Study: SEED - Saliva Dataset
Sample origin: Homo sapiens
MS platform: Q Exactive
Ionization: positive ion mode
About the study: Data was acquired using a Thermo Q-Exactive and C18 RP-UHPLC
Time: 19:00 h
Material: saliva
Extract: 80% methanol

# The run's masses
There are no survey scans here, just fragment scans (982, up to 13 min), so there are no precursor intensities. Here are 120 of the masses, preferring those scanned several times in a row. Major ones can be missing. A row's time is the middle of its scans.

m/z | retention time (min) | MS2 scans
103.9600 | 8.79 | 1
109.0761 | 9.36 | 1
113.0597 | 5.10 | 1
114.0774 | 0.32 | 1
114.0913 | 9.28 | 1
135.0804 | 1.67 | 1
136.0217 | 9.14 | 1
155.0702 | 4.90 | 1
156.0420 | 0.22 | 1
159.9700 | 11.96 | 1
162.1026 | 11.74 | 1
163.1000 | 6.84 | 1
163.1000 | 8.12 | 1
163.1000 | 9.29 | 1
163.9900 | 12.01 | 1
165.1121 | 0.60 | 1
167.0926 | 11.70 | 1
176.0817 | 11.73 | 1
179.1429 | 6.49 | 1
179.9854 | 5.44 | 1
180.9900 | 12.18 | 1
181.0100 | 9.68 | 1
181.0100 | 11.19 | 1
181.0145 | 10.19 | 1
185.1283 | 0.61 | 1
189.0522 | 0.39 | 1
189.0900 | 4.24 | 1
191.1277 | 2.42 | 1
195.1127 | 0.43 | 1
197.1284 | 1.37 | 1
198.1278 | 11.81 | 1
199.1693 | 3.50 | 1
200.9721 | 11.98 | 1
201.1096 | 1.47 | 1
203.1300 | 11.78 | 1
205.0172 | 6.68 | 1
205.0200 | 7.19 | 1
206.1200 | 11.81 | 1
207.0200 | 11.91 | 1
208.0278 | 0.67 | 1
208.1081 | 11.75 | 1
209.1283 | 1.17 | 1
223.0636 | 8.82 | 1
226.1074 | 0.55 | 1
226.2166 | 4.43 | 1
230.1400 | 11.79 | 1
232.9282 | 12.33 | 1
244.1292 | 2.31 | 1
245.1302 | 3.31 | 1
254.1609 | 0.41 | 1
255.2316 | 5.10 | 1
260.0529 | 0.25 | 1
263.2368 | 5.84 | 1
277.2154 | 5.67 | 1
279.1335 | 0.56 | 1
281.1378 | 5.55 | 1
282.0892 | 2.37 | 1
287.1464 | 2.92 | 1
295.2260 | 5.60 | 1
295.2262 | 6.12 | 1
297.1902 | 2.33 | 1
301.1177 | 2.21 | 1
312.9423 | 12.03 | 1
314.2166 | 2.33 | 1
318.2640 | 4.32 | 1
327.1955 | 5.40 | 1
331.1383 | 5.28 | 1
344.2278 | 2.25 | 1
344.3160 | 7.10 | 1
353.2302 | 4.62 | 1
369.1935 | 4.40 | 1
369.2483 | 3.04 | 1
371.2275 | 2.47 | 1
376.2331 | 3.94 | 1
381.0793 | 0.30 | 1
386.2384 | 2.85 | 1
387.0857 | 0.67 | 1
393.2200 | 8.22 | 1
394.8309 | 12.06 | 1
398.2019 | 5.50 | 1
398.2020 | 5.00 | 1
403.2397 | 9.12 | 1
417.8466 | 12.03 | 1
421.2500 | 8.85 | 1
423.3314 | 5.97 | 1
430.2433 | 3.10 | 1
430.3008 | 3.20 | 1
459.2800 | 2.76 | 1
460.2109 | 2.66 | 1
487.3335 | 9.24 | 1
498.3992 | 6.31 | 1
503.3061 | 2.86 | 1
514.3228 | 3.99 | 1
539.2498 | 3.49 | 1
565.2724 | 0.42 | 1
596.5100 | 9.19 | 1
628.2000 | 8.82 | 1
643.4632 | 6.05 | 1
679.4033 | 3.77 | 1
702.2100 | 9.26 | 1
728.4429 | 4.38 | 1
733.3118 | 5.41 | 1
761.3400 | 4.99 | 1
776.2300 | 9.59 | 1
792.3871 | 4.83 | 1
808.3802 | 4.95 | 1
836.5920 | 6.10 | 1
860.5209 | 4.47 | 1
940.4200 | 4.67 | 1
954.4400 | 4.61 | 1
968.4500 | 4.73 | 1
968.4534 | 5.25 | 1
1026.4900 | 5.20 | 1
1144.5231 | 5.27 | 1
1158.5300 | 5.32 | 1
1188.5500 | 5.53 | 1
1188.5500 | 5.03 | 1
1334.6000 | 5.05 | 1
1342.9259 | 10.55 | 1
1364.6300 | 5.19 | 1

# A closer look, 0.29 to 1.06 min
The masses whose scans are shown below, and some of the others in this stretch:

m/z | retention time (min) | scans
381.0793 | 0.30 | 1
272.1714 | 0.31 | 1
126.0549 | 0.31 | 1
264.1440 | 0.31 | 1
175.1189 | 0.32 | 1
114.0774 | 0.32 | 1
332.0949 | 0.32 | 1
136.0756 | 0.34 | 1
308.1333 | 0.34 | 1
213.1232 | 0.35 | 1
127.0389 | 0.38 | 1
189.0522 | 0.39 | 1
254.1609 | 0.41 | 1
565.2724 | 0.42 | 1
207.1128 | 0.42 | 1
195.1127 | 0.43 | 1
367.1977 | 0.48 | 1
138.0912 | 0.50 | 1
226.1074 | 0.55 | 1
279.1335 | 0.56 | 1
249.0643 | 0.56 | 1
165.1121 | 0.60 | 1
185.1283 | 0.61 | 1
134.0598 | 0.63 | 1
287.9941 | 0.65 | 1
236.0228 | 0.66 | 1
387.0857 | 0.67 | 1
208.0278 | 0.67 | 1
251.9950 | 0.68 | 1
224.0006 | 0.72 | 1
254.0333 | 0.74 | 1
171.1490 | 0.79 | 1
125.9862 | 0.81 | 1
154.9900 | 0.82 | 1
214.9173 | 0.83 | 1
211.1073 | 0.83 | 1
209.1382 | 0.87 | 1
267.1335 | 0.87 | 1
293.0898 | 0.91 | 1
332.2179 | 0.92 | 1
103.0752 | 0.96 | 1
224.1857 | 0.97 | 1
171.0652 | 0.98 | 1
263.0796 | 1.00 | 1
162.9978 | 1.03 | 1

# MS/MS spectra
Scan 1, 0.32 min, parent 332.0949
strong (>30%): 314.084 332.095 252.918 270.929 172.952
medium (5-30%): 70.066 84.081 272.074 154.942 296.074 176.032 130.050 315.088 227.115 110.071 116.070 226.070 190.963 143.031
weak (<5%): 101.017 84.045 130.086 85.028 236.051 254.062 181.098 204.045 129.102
Likely formula C11H19NO9 ([M+Na]+, ion C11H19NNaO9+). Estimated probability 0.96.
Peak formulas, by exact mass:
- 332.095 precursor
- 314.084 C11H17NNaO8+ loss of H2O
- 272.074 C9H15NNaO7+ loss of C2H4O2
- 226.070 C8H13NNaO5+ loss of C3H6O4
- 143.031 C4H8NaO4+ loss of C7H11NO5
- 130.086 C6H12NO2+
- 130.050 C5H8NO3+
- 116.070 C5H10NO2+
- 85.028 C4H5O2+
- 84.081 C5H10N+
- 84.045 C4H6NO+
- 70.066 C4H8N+
Candidates for C11H19NO9 [M+Na]+, with the chance of each:
- N-acetylneuraminate, CC(=O)NC1C(O)CC(O)(C(=O)O)OC1C(O)C(O)CO, p=0.25
- CC(=O)N(O)C1C(O)CC(O)(C(=O)O)OC1CC(O)CO, p=0.07
- CC(=O)NC(O)(CC(=O)C(=O)O)CC(O)C(O)C(O)CO, p=0.05
- CC(=O)NC1C(O)CC(O)(C(=O)O)OC(C(O)CO)C1O, p=0.05
- not listed, p=0.58

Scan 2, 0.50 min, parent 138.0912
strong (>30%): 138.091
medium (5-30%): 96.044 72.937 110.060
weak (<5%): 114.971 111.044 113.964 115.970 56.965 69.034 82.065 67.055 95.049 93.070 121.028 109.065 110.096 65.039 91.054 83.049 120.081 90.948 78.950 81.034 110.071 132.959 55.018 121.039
The ion is C8H12NO+. Estimated probability 0.96.
Peak formulas, by exact mass:
- 138.091 precursor
- 120.081 C8H10N+ loss of H2O
- 110.096 C7H12N+ loss of CO
- 110.060 C6H8NO+ loss of C2H4
- 109.065 C7H9O+ loss of CH3N
- 96.044 C5H6NO+ loss of C3H6
- 95.049 C6H7O+ loss of C2H5N
- 93.070 C7H9+ loss of CH3NO
- 91.054 C7H7+ loss of CH5NO
- 83.049 C5H7O+ loss of C3H5N
- 82.065 C5H8N+ loss of C3H4O
- 81.034 C5H5O+ loss of C3H7N
- 69.034 C4H5O+ loss of C4H7N
- 67.055 C5H7+ loss of C3H5NO
- 65.039 C5H5+ loss of C3H7NO
- 55.018 C3H3O+ loss of C5H9N

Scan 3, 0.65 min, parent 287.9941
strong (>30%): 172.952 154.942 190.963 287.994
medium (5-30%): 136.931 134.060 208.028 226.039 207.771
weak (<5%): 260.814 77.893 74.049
Reads as inorganic or metal-containing ion. Estimated probability 0.65.

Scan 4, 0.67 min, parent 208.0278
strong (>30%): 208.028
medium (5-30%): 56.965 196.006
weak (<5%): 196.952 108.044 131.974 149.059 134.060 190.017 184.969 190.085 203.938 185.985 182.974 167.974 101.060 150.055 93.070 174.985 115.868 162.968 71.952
Mass differences fit H2O to 190.017. Small ions: 101.060 C5H9O2+.

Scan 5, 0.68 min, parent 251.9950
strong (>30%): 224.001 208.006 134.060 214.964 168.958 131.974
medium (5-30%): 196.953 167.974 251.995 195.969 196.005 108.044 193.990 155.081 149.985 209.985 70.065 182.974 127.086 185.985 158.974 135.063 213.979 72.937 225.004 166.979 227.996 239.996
Mass differences fit CO to 224.001, C2H2O to 209.985, CO2 to 208.006.

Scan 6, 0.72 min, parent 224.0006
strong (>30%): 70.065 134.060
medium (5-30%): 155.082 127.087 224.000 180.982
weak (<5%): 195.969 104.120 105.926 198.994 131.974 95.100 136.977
Unassigned.

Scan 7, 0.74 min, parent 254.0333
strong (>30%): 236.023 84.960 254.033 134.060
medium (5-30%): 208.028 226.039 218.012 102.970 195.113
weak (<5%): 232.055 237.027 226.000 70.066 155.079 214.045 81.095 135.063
Probably not a sample metabolite as such: calcium adduct ion, CaC9H12NO5+. Estimated probability 0.56.

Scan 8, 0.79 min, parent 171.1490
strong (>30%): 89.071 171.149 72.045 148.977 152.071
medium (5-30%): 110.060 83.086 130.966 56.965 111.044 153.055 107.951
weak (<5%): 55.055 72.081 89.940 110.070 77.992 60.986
Tentatively 3-Cyclohexyl-1,1-dimethylurea, CN(C)C(=O)NC1CCCCC1 (C9H18N2O, [M+H]+). Estimated probability 0.56.
Peak formulas, by exact mass:
- 171.149 precursor
- 89.071 C3H9N2O+ loss of C6H10
- 83.086 C6H11+ loss of C3H8N2O
- 72.081 C4H10N+ loss of C5H9NO
- 72.045 C3H6NO+ loss of C6H13N
- 55.055 C4H7+ loss of C5H12N2O
Candidates for C9H18N2O [M+H]+, with the chance of each:
- 3-Cyclohexyl-1,1-dimethylurea, CN(C)C(=O)NC1CCCCC1, p=0.56
- not listed, p=0.44

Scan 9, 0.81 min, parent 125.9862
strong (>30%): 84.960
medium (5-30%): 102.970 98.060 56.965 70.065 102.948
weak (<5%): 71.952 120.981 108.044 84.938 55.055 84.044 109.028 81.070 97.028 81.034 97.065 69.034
Probably not a sample metabolite as such: calcium adduct ion, CaC3H4NO2+. Estimated probability 0.65.

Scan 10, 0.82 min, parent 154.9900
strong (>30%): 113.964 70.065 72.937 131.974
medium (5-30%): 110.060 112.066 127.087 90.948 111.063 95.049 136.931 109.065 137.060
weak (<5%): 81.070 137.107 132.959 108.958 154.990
Probably not a sample metabolite as such: iron adduct ion, FeC4H7N2O+. Estimated probability 0.95.

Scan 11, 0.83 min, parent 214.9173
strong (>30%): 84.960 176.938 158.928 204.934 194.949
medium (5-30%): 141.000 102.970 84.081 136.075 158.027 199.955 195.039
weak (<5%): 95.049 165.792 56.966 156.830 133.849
Reads as inorganic or metal-containing ion. Estimated probability 0.80.

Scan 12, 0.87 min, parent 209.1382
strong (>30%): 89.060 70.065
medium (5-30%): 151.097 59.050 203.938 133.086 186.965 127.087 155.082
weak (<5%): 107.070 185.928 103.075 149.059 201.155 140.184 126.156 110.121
Small ions: 133.086 C6H13O3+, 127.087 C6H11N2O+, 89.060 C4H9O2+, 70.065 C4H8N+, 59.050 C3H7O+. Often a marker: 89.060 (polyethylene glycol unit), 70.065 (proline immonium); isomers are possible.

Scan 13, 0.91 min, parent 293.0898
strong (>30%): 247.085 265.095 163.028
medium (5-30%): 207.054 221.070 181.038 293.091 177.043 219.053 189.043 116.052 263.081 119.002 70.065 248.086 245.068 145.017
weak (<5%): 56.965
Mass differences fit CO to 265.095, CH2O2 to 247.085. Small ions: 70.065 C4H8N+.

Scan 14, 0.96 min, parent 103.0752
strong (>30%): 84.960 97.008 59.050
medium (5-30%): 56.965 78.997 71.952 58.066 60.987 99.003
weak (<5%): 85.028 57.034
The ion is C5H11O2+. Some main peaks are unassigned, so the spectrum may be mixed.

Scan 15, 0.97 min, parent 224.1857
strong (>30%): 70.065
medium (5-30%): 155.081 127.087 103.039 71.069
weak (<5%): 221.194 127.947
Tentative composition C10H26NO4+. This scan alone may not settle the call. Estimated probability 0.71.
Peak formulas, by exact mass:
- 103.039 C4H7O3+
- 70.065 C4H8N+
Candidates for C10H22O4 [M+NH4]+, with the chance of each:
- Triethylene glycol monobutyl ether, CCCCOCCOCCOCCO, p=0.10
- not listed, p=0.90

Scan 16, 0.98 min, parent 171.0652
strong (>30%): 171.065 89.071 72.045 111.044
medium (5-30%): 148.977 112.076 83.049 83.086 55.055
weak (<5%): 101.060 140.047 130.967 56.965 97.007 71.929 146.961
Likely formula C8H10O4 ([M+H]+, ion C8H11O4+).

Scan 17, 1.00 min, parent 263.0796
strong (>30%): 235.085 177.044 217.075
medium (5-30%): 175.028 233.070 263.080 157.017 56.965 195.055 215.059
Reads as metal adduct ion. Estimated probability 0.70.

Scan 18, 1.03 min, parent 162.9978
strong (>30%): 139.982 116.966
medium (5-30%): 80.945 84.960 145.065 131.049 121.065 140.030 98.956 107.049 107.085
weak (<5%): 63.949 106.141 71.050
Reads as inorganic or metal-containing ion. Estimated probability 0.80.

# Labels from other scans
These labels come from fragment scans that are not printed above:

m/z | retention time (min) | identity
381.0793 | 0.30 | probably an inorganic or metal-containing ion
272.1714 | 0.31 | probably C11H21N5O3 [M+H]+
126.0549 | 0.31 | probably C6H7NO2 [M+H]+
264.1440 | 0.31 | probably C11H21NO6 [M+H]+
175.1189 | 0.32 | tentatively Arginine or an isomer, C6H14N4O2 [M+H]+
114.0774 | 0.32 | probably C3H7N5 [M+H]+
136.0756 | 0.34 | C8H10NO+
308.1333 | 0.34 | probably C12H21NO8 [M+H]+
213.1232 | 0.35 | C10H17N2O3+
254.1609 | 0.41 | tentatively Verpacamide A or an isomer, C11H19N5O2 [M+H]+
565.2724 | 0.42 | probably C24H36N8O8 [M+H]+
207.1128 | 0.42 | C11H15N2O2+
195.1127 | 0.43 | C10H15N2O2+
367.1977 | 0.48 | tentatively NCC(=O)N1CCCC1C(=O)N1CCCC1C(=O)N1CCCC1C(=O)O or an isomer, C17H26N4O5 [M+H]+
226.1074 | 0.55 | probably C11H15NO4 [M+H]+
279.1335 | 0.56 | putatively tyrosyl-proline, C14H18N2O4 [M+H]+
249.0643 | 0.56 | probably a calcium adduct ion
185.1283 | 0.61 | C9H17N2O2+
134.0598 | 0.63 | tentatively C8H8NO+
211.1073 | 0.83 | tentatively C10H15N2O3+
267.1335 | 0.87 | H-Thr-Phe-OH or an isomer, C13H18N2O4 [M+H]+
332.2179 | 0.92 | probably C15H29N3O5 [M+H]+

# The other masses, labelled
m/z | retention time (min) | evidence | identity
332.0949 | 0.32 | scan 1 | probably C11H19NO9 [M+Na]+
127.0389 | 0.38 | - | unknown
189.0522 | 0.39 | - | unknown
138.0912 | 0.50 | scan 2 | C8H12NO+
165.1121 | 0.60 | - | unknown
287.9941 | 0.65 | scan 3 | probably an inorganic or metal-containing ion
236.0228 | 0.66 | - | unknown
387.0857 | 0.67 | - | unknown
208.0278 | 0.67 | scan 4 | unknown
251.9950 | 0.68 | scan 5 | unknown
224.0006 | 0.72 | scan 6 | unknown
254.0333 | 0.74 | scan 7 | probably a calcium adduct ion
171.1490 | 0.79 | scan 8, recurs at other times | tentatively 3-Cyclohexyl-1,1-dimethylurea, C9H18N2O [M+H]+ (perhaps background, or a peak's tail)
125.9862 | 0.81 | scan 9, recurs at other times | probably a calcium adduct ion (perhaps background, or a peak's tail)
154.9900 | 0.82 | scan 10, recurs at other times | probably an iron adduct ion (perhaps background, or a peak's tail)
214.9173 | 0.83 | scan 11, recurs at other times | probably an inorganic or metal-containing ion (perhaps background, or a peak's tail)
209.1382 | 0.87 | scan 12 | unknown
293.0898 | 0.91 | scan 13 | unknown
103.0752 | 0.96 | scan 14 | probably C5H11O2+ (the spectrum may be mixed)
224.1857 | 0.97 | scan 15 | tentatively C10H26NO4+
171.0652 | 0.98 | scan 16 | probably C8H10O4 [M+H]+
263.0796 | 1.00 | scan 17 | probably a metal adduct ion
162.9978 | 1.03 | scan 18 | probably an inorganic or metal-containing ion